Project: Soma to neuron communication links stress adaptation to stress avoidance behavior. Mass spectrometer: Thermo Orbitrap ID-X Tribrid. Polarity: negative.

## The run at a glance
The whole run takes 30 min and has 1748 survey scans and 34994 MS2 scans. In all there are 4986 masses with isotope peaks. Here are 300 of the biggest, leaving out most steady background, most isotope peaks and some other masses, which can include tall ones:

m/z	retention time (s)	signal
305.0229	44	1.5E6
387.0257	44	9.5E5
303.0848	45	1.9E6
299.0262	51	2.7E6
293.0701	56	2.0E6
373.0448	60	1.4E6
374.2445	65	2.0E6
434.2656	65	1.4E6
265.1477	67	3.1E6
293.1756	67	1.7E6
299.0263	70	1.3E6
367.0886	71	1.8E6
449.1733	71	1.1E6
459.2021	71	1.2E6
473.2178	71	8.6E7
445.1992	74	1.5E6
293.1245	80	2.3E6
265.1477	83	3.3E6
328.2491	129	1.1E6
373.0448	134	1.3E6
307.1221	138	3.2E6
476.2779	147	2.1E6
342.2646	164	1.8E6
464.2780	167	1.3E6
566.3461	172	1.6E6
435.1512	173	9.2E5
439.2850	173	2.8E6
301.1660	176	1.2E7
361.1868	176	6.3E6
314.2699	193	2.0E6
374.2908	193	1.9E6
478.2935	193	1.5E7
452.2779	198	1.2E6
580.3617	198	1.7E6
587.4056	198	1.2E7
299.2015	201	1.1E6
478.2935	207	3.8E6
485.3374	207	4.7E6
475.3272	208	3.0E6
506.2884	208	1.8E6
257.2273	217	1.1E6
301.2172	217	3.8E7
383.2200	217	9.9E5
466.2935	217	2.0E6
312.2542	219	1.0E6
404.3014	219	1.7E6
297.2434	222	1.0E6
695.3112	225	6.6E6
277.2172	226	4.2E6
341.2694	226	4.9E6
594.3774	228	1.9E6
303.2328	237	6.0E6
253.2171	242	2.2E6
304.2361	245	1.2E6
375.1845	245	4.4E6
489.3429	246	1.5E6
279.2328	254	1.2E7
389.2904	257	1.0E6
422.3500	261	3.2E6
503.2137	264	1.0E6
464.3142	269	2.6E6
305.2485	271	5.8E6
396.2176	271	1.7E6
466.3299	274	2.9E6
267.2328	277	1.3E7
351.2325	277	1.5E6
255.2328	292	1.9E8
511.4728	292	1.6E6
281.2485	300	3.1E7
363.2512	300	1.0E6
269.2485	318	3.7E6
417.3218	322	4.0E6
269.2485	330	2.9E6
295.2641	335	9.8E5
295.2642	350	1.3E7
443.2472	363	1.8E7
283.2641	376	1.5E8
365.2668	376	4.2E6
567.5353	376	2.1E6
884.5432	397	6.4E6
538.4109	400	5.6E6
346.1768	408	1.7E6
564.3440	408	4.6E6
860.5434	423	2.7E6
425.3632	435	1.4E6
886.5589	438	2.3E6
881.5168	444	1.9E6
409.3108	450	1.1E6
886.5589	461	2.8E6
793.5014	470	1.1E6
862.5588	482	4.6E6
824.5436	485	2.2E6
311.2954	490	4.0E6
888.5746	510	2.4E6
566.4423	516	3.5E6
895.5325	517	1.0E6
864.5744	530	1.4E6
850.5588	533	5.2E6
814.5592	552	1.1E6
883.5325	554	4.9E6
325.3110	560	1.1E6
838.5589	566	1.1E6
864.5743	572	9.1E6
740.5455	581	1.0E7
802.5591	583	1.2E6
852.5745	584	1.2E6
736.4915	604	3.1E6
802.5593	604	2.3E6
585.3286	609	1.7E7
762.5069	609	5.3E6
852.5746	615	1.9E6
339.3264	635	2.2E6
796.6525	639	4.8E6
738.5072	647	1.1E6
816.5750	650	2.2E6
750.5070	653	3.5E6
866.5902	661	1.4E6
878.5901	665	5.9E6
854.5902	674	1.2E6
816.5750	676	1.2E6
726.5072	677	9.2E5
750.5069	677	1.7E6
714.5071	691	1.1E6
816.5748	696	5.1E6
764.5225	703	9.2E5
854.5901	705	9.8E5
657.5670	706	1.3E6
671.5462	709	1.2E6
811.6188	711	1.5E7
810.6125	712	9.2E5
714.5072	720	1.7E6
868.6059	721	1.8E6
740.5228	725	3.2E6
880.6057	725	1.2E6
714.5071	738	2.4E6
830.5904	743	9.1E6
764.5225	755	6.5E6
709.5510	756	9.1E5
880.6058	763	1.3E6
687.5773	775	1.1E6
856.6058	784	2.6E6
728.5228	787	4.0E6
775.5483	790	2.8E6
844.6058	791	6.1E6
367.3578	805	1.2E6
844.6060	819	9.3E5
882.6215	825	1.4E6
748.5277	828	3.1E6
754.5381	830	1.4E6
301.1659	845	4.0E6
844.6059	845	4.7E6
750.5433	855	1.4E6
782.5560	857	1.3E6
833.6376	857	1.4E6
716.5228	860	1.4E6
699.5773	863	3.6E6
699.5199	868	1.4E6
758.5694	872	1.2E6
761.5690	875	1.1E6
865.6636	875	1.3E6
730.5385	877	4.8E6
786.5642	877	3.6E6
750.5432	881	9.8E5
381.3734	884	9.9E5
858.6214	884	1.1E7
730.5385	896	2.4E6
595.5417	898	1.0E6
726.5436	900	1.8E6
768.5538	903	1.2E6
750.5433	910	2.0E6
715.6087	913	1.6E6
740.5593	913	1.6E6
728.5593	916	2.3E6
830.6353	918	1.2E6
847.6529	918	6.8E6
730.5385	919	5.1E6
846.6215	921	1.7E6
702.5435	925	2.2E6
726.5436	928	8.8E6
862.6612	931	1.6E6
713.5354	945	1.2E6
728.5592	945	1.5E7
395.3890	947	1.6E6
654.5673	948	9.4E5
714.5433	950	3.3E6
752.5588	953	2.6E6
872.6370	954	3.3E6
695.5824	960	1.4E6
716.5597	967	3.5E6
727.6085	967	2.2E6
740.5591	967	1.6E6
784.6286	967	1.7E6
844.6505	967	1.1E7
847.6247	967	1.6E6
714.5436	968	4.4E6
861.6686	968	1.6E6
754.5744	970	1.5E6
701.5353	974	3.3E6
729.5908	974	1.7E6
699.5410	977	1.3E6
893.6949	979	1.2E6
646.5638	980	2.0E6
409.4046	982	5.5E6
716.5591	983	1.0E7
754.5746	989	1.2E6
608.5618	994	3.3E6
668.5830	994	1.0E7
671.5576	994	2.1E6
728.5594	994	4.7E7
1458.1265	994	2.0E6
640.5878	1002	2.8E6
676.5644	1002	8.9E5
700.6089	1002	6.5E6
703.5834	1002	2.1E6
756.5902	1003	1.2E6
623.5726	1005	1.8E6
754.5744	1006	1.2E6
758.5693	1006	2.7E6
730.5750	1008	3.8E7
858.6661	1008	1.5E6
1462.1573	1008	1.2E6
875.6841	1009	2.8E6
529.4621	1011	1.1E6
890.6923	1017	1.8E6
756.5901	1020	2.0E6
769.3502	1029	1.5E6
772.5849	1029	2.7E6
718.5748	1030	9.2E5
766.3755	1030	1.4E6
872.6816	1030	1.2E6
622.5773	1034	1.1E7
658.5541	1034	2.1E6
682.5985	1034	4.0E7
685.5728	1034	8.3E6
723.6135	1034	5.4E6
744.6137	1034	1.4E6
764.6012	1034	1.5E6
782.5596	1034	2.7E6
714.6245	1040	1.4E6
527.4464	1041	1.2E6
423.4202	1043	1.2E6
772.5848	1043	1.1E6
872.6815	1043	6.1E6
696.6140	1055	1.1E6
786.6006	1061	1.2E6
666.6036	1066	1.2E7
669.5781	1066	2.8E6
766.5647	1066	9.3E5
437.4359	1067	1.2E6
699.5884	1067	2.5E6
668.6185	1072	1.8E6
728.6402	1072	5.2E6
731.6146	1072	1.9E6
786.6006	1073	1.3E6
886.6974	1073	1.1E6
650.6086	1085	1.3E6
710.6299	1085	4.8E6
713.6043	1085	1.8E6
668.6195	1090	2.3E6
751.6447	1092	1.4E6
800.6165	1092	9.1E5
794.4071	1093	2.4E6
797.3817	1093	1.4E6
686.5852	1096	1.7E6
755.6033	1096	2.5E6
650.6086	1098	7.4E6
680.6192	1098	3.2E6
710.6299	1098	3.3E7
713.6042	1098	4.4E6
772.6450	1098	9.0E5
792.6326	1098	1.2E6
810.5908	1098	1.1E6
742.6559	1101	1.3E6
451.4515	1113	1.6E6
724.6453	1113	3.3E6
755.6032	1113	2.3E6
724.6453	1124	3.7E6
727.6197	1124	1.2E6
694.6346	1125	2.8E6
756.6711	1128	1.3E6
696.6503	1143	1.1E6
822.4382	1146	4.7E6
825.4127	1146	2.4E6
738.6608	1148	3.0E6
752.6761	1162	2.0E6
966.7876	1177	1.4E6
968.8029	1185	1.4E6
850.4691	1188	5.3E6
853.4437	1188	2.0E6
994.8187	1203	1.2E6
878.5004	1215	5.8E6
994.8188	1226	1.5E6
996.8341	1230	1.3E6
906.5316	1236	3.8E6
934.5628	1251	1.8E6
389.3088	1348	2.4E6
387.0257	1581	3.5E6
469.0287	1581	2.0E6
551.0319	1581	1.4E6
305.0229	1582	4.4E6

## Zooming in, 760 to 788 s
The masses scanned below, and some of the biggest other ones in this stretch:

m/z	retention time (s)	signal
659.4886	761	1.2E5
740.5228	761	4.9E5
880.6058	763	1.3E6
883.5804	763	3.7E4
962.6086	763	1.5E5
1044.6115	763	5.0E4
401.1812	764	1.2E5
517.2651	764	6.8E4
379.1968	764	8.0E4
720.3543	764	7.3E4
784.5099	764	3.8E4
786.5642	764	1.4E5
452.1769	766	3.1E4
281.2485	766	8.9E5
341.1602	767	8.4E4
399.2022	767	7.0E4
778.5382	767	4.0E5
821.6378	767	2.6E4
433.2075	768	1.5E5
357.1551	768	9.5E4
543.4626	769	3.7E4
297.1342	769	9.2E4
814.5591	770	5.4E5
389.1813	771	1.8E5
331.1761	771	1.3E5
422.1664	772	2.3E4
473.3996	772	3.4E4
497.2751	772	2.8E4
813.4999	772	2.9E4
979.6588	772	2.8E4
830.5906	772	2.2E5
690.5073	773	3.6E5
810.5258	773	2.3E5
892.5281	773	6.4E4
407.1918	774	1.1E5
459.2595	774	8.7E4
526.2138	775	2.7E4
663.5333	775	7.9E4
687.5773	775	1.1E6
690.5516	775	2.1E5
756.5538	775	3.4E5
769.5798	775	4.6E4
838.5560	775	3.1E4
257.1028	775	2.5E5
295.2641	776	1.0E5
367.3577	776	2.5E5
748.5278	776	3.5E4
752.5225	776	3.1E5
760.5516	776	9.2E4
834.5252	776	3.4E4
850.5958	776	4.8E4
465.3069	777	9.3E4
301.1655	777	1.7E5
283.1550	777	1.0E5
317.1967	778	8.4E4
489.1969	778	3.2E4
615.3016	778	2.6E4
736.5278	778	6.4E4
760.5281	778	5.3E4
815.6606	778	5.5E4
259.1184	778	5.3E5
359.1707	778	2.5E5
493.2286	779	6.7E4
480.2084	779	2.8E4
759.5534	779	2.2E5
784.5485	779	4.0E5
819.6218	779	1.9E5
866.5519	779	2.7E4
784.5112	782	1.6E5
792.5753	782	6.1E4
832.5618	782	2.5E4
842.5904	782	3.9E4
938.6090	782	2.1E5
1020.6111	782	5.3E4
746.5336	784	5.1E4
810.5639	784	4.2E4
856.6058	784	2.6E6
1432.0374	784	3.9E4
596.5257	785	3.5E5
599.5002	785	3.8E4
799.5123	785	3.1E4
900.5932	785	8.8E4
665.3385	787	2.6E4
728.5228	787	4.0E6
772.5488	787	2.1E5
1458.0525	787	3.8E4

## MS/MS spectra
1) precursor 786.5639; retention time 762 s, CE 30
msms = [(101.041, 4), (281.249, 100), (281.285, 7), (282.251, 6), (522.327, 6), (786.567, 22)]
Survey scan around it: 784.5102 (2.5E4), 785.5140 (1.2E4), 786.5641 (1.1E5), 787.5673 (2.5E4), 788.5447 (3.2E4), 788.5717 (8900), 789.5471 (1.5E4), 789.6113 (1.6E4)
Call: Ion formula probably C43H81NO9P-.
Assigned peaks:
281.249 C18H33O2-
281.285 C19H37O-
786.567 C43H81NO9P- (precursor)
Structure candidates for C43H82NO9P [M-H]-, most likely first:
CCCCCCCCC=CCCCCCCCC(=O)OCC(COP(=O)(O)OCCNC(=O)CCCCCCCCCCCCCCCCC)OC(C)=O, p=6%
CCCCCCCCC=CCCCCCCCC(=O)OCC(COP(=O)(O)OCCNC(=O)CCCCC)OC(=O)CCCCCCCCCCCCC, p=5%
CCCCCCCCC=CCCCCCCCC(=O)OC(COC(C)=O)COP(=O)(O)OCCNC(=O)CCCCCCCCCCCCCCCCC, p=5%
CCCCCCCCC=CCCCCCCCC(=O)OCC(COP(=O)(O)OCCNC(=O)CCCCCCC)OC(=O)CCCCCCCCCCC, p=4%
something else, p=80%

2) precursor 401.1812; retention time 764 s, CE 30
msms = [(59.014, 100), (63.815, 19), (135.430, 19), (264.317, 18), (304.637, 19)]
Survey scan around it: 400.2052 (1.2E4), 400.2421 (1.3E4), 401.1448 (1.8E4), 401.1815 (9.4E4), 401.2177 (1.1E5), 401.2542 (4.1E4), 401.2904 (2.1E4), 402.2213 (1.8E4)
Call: Ion formula C19H29O9-; adduct and structure open. This scan alone may not settle the call. The spectrum may be mixed.
Assigned peaks:
59.014 C2H3O2-

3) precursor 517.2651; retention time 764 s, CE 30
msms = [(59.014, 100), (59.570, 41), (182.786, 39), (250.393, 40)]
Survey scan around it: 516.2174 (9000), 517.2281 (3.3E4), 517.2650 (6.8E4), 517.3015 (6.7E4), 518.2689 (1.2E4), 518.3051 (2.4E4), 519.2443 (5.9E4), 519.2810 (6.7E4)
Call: Ion formula probably C25H41O11-. This ion alone may not settle the call. Some main peaks are unassigned, so the spectrum may be mixed. The spectrum may be mixed.

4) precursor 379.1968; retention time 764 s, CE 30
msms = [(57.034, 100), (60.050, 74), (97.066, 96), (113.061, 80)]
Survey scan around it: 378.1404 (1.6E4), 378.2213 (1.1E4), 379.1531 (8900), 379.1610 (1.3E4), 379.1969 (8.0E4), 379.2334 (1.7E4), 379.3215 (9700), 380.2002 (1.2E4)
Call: Ion formula C17H31O9-; adduct and structure open.
Assigned peaks:
57.034 C3H5O-
97.066 C6H9O-
113.061 C6H9O2-

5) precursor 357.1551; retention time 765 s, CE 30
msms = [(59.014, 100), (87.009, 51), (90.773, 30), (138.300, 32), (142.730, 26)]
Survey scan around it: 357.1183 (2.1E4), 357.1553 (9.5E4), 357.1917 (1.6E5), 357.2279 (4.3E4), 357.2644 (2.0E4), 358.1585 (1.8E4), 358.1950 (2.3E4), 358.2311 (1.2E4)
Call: Ion formula C17H25O8-; adduct and structure open. The spectrum may be mixed.
Assigned peaks:
59.014 C2H3O2-
87.009 C3H3O3-

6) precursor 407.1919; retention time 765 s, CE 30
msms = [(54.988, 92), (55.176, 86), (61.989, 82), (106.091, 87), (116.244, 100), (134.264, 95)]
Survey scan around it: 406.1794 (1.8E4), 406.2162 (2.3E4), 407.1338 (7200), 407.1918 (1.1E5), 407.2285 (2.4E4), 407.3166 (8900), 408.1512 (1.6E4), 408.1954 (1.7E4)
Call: Ion formula C18H31O10-; adduct and structure open. This scan alone may not settle the call. Some main peaks are unassigned, so the spectrum may be mixed.

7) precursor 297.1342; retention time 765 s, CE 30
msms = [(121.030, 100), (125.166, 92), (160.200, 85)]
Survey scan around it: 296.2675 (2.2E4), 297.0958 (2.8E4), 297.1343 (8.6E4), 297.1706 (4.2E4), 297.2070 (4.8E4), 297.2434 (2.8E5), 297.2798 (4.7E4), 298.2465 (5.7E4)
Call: Ion formula probably C15H21O6-. The spectrum may be mixed.

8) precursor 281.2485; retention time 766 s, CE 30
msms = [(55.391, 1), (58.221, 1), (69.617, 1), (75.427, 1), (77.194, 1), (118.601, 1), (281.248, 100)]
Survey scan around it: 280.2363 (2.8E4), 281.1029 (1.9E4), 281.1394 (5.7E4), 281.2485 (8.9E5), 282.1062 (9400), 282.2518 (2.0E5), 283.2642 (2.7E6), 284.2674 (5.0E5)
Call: Ion formula probably C18H33O2-. This scan alone may not settle the call.

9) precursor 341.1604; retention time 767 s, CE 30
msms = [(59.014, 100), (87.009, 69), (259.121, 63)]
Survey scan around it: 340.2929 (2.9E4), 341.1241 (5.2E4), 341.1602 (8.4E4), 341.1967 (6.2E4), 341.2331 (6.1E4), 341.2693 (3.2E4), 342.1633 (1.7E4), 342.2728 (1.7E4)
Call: Ion formula probably C17H25O7-. This scan alone may not settle the call. The spectrum may be mixed.
Assigned peaks:
59.014 C2H3O2-
87.009 C3H3O3-

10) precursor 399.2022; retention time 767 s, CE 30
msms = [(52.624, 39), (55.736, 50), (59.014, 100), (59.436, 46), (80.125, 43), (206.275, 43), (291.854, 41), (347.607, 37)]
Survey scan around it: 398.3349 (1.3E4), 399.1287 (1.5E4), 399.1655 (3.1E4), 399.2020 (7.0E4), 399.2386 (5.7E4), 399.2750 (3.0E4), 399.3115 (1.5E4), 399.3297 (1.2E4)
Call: Ion formula C20H31O8-; adduct and structure open. This scan alone may not settle the call. Some main peaks are unassigned, so the spectrum may be mixed. The spectrum may be mixed.

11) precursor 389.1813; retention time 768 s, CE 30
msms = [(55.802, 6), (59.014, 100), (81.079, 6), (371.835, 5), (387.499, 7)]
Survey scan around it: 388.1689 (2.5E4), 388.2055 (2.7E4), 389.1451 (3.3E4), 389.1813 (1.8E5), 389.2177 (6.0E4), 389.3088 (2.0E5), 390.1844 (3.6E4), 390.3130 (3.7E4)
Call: Ion formula C18H29O9-; adduct and structure open. The spectrum may be mixed.
Assigned peaks:
59.014 C2H3O2-

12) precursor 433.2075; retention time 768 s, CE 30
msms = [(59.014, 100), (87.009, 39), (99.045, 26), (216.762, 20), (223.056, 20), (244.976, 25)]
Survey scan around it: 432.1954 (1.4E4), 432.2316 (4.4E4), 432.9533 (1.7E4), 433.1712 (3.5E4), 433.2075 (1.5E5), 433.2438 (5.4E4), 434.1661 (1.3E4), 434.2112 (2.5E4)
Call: Ion formula probably C20H33O10-. This scan alone may not settle the call.
Assigned peaks:
59.014 C2H3O2-
87.009 C3H3O3-
99.045 C5H7O2-

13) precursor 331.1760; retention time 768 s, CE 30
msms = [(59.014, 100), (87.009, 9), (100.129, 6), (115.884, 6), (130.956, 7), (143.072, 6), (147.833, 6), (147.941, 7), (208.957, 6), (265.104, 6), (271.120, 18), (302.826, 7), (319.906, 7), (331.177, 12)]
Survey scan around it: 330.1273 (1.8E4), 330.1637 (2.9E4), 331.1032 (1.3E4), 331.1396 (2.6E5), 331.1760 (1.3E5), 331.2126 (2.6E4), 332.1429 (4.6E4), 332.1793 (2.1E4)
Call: Ion formula C16H27O7-; adduct and structure open. This scan alone may not settle the call. The spectrum may be mixed.
Assigned peaks:
59.014 C2H3O2-
87.009 C3H3O3-
143.072 C7H11O3-
331.177 C16H27O7- (precursor)

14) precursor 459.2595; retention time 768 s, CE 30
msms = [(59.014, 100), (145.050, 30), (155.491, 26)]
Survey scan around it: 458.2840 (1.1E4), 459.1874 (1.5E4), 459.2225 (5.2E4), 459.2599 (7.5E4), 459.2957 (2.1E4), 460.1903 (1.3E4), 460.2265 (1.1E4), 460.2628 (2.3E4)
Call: Ion formula probably C23H39O9-. This scan alone may not settle the call. The spectrum may be mixed.
Assigned peaks:
59.014 C2H3O2-
145.050 C6H9O4-

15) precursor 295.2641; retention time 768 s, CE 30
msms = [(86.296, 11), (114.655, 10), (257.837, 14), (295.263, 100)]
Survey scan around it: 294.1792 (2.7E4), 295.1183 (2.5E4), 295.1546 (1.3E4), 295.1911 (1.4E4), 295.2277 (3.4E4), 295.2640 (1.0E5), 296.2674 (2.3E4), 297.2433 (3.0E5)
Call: Ion formula C19H35O2-; adduct and structure open. May be an in-source fragment.

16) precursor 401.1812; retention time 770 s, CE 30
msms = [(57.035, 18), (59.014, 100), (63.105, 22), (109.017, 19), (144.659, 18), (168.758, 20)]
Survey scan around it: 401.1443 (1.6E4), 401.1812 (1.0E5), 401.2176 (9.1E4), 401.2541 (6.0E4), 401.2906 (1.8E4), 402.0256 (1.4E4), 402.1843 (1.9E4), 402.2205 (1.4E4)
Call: Ion formula probably C19H29O9-. The spectrum may be mixed.
Assigned peaks:
57.035 C3H5O-
59.014 C2H3O2-

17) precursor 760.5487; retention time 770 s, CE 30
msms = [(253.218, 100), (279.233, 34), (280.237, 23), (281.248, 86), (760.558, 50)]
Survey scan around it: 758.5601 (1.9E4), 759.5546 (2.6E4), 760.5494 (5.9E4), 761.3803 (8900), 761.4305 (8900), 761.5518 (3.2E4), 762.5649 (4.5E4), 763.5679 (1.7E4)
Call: Likely formula C40H78NO7P ([M+HCOO]-, ion C41H79NO9P-).
Assigned peaks:
253.218 C16H29O2-
279.233 C18H31O2-
281.248 C18H33O2-
760.558 C41H79NO9P- (precursor)

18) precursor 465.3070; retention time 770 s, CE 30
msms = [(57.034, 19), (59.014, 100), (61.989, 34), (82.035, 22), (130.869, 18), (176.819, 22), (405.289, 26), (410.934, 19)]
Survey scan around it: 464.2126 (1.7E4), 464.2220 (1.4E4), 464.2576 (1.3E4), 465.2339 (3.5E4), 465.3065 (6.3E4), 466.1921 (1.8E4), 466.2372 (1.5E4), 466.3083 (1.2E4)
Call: Tentative formulas, best first: C24H41N4O5- 0.20. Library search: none. The spectrum may be mixed.

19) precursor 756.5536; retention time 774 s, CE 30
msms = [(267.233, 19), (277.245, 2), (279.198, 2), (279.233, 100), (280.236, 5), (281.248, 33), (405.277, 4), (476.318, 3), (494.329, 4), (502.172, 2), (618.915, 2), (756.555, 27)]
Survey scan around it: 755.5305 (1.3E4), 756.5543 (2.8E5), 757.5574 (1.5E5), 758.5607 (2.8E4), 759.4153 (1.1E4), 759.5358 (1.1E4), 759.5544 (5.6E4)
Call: Likely formula C42H80NO8P ([M-H]-, ion C42H79NO8P-).
Assigned peaks:
267.233 C17H31O2-
279.233 C18H31O2-
281.248 C18H33O2-
405.277 C21H42O5P-
756.555 C42H79NO8P- (precursor)

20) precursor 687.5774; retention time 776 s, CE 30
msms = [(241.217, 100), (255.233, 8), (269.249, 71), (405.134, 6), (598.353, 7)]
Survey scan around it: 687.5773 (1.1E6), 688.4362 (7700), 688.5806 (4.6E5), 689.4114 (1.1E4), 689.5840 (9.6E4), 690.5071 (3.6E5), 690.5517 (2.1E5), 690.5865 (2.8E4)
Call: Ion formula probably C40H79O8-.
Assigned peaks:
241.217 C15H29O2-
255.233 C16H31O2-
269.249 C17H33O2-

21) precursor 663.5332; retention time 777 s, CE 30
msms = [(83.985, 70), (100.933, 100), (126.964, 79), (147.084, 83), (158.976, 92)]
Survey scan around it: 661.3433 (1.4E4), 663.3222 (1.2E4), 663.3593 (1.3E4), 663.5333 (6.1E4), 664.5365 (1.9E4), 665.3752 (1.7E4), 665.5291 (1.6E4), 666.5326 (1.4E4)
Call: Appears at about the same time as scan 20, and the two masses fit one molecule, C38H76O6, as [M+CH3COO]- there and [M+Cl]- here. Going by this scan only: Reads as inorganic or metal-containing ion.

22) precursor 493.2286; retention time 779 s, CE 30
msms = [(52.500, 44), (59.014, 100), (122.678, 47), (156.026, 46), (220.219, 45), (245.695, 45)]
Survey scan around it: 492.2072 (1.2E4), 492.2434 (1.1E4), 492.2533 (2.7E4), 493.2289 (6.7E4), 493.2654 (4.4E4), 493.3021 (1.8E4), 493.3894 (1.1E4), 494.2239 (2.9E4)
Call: Ion formula probably C22H37O12-. This ion alone may not settle the call. The spectrum may be mixed.

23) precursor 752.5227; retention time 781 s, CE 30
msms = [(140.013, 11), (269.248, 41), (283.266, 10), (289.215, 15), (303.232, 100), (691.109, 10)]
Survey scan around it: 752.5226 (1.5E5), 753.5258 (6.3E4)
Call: Level 3: PE 17:0_20:4 | C42H76NO8P | [M-H]-. Double-bond positions are not determined.
Assigned peaks:
269.248 C17H33O2-
303.232 C20H31O2-

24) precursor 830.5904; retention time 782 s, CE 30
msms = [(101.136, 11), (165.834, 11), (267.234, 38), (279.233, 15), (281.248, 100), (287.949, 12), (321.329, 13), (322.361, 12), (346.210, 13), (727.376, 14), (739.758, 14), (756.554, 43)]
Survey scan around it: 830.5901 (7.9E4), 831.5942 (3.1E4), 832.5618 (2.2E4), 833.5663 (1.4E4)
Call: PC 17:1_18:1, C43H82NO8P, [M+CH3COO]-; phosphatidylcholine by its class-specific fragments. Double-bond positions are not determined.
Assigned peaks:
267.234 C17H31O2-
279.233 C18H31O2-
281.248 C18H33O2-
756.554 C42H79NO8P-

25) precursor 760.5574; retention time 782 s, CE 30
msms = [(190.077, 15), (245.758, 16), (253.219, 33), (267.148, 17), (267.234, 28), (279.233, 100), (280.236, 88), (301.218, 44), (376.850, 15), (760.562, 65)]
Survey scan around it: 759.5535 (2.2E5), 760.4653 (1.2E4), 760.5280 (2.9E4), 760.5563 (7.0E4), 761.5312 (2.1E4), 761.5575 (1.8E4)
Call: Ion formula probably C42H80O9P-. The selected precursor is its M+1 isotope peak.

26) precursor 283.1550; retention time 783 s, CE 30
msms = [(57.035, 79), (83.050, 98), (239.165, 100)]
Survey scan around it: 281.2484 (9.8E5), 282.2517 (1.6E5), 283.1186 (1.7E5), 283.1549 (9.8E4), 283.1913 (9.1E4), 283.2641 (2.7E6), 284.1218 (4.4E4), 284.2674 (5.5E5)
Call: Ion formula C15H23O5-; adduct and structure open.
Assigned peaks:
57.035 C3H5O-
83.050 C5H7O-
239.165 C14H23O3-

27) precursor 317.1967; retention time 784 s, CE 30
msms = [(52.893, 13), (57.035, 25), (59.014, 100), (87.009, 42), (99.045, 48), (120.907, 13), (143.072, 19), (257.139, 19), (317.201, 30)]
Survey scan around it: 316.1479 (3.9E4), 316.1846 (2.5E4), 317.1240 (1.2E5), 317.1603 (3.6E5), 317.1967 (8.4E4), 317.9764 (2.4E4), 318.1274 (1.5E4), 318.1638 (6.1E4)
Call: Ion formula C16H29O6-; adduct and structure open.
Assigned peaks:
57.035 C3H5O-
59.014 C2H3O2-
87.009 C3H3O3-
99.045 C5H7O2-
143.072 C7H11O3-
257.139 C13H21O5-
317.201 C16H29O6- (precursor)

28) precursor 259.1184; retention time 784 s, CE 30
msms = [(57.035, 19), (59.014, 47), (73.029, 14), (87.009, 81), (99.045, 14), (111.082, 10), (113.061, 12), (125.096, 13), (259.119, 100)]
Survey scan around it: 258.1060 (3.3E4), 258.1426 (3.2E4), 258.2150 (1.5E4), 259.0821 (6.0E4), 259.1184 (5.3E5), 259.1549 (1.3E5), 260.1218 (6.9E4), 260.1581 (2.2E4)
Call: Ion formula C12H19O6-; adduct and structure open.
Assigned peaks:
57.035 C3H5O-
59.014 C2H3O2-
73.029 C3H5O2-
87.009 C3H3O3-
99.045 C5H7O2-
111.082 C7H11O-
113.061 C6H9O2-
125.096 C8H13O-
259.119 C12H19O6- (precursor)

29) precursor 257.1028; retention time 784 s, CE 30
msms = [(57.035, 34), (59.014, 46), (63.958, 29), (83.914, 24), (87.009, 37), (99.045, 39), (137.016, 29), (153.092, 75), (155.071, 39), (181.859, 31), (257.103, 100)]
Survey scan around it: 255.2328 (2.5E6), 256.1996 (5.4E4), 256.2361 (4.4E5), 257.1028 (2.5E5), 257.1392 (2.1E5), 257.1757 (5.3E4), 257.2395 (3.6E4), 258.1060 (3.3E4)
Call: Ion formula C12H17O6-; adduct and structure open.
Assigned peaks:
57.035 C3H5O-
59.014 C2H3O2-
87.009 C3H3O3-
99.045 C5H7O2-
153.092 C9H13O2-
155.071 C8H11O3-
257.103 C12H17O6- (precursor)

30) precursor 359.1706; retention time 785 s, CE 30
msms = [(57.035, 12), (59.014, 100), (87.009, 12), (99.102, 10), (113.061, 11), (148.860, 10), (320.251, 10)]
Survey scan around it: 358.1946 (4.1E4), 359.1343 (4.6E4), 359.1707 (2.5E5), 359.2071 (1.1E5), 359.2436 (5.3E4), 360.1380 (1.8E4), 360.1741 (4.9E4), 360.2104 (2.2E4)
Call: Ion formula C17H27O8-; adduct and structure open.
Assigned peaks:
57.035 C3H5O-
59.014 C2H3O2-
87.009 C3H3O3-
113.061 C6H9O2-

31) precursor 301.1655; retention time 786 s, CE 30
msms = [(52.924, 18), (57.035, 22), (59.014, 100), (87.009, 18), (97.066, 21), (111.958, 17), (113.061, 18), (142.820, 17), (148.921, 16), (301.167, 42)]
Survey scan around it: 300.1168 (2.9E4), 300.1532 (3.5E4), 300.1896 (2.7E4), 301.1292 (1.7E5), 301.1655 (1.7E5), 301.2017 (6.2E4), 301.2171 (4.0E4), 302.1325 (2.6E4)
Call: Ion formula C15H25O6-; adduct and structure open.
Assigned peaks:
57.035 C3H5O-
59.014 C2H3O2-
87.009 C3H3O3-
97.066 C6H9O-
113.061 C6H9O2-
301.167 C15H25O6- (precursor)

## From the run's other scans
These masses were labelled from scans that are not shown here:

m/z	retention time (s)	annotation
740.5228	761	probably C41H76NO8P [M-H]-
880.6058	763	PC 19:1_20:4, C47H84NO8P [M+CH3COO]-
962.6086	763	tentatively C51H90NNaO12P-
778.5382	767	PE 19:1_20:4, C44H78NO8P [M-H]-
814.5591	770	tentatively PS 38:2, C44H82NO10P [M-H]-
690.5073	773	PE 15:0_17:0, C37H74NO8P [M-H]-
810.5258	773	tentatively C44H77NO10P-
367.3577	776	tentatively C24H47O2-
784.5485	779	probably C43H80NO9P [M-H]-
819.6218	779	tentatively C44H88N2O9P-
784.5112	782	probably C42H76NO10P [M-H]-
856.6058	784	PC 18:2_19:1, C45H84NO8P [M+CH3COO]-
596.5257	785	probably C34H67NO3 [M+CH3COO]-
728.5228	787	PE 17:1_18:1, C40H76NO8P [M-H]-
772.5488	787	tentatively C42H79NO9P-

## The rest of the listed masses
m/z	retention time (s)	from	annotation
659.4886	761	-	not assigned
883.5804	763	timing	probably [M+NO3]- of the molecule that gives 880.6058 (PC 19:1_20:4)
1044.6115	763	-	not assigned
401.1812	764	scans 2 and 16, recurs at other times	probably C19H29O9- (the spectrum may be mixed) (perhaps background, or a peak's tail)
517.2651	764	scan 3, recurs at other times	tentatively C25H41O11- (the spectrum may be mixed) (perhaps background, or a peak's tail)
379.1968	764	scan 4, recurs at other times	C17H31O9- (perhaps background, or a peak's tail)
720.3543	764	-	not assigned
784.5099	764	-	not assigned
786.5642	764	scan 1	tentatively C43H81NO9P-
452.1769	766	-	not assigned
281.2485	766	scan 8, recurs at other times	tentatively C18H33O2- (perhaps background, or a peak's tail)
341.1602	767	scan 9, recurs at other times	tentatively C17H25O7- (the spectrum may be mixed) (perhaps background, or a peak's tail)
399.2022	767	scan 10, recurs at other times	probably C20H31O8- (the spectrum may be mixed) (perhaps background, or a peak's tail)
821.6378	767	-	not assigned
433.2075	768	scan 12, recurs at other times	tentatively C20H33O10- (perhaps background, or a peak's tail)
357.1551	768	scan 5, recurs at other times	C17H25O8- (the spectrum may be mixed) (perhaps background, or a peak's tail)
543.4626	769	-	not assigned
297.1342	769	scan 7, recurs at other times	tentatively C15H21O6- (the spectrum may be mixed) (perhaps background, or a peak's tail)
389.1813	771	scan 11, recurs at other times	C18H29O9- (the spectrum may be mixed) (perhaps background, or a peak's tail)
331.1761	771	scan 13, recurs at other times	probably C16H27O7- (the spectrum may be mixed) (perhaps background, or a peak's tail)
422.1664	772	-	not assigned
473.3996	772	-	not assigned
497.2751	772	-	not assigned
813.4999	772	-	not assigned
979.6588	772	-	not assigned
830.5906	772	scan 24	PC 17:1_18:1, C43H82NO8P [M+CH3COO]-
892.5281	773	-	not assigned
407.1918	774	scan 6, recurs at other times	probably C18H31O10- (the spectrum may be mixed) (perhaps background, or a peak's tail)
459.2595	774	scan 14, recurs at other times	tentatively C23H39O9- (the spectrum may be mixed) (perhaps background, or a peak's tail)
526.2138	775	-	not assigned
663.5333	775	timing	probably [M+Cl]- of the molecule that gives 687.5773 (tentatively C38H76O6)
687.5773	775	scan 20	tentatively C40H79O8-, which with 663.5333 and 690.5516 fits [M+CH3COO]- of C38H76O6
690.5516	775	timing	probably [M+NO3]- of the molecule that gives 687.5773 (tentatively C38H76O6)
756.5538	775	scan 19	probably C42H80NO8P [M-H]-
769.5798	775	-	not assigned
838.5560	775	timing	probably [M-H+CH3COONa]- of the molecule that gives 756.5538 (C42H80NO8P)
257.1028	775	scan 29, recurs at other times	C12H17O6- (perhaps background, or a peak's tail)
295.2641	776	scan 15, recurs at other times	probably C19H35O2- (perhaps background, or a peak's tail)
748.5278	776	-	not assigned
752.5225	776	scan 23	PE 17:0_20:4, C42H76NO8P [M-H]-
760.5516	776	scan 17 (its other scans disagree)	probably C40H78NO7P [M+HCOO]-
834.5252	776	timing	probably [M-H+CH3COONa]- of the molecule that gives 752.5225 (PE 17:0_20:4)
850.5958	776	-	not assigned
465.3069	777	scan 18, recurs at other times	not assigned (perhaps background, or a peak's tail)
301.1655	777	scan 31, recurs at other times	C15H25O6- (perhaps background, or a peak's tail)
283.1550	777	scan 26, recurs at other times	C15H23O5- (perhaps background, or a peak's tail)
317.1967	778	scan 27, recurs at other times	C16H29O6- (perhaps background, or a peak's tail)
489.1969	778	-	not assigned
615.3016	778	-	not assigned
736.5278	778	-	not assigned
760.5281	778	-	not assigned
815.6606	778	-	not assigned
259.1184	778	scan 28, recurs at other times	C12H19O6- (perhaps background, or a peak's tail)
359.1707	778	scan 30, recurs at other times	C17H27O8- (perhaps background, or a peak's tail)
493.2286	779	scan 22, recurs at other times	tentatively C22H37O12- (the spectrum may be mixed) (perhaps background, or a peak's tail)
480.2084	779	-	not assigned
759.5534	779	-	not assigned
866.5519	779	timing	probably [M-H+CH3COONa]- of the molecule that gives 784.5485 (C43H80NO9P)
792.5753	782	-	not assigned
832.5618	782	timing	probably [M+Cl]- of the molecule that gives 856.6058 (PC 18:2_19:1)
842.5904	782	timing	probably [M+HCOO]- of the molecule that gives 856.6058 (PC 18:2_19:1)
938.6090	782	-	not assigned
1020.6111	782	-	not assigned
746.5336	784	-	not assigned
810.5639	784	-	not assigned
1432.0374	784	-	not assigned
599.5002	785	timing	probably [M+NO3]- of the molecule that gives 596.5257 (C34H67NO3)
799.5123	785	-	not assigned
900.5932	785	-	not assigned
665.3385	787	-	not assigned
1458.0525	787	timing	probably [2M-H]- of the molecule that gives 728.5228 (PE 17:1_18:1)

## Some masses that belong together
- At 763 s, 2 masses probably come from one molecule, PC 19:1_20:4 (C47H84NO8P): 880.6058 [M+CH3COO]- and 883.5804 [M+NO3]-.
- At 775 s, 2 masses probably come from one molecule, C42H80NO8P: 756.5538 [M-H]- and 838.5560 [M-H+CH3COONa]-.
- At 775 s, 3 masses probably come from one molecule, C38H76O6: 687.5773 [M+CH3COO]-, 663.5333 [M+Cl]- and 690.5516 [M+NO3]-.
- At 776 s, 2 masses probably come from one molecule, PE 17:0_20:4 (C42H76NO8P): 752.5225 [M-H]- and 834.5252 [M-H+CH3COONa]-.
- At 779 s, 2 masses probably come from one molecule, C43H80NO9P: 784.5485 [M-H]- and 866.5519 [M-H+CH3COONa]-.
- At 784 s, 3 masses probably come from one molecule, PC 18:2_19:1 (C45H84NO8P): 856.6058 [M+CH3COO]-, 842.5904 [M+HCOO]- and 832.5618 [M+Cl]-.
- At 785 s, 2 masses probably come from one molecule, C34H67NO3: 596.5257 [M+CH3COO]- and 599.5002 [M+NO3]-.
- At 787 s, 2 masses probably come from one molecule, PE 17:1_18:1 (C40H76NO8P): 728.5228 [M-H]- and 1458.0525 [2M-H]-.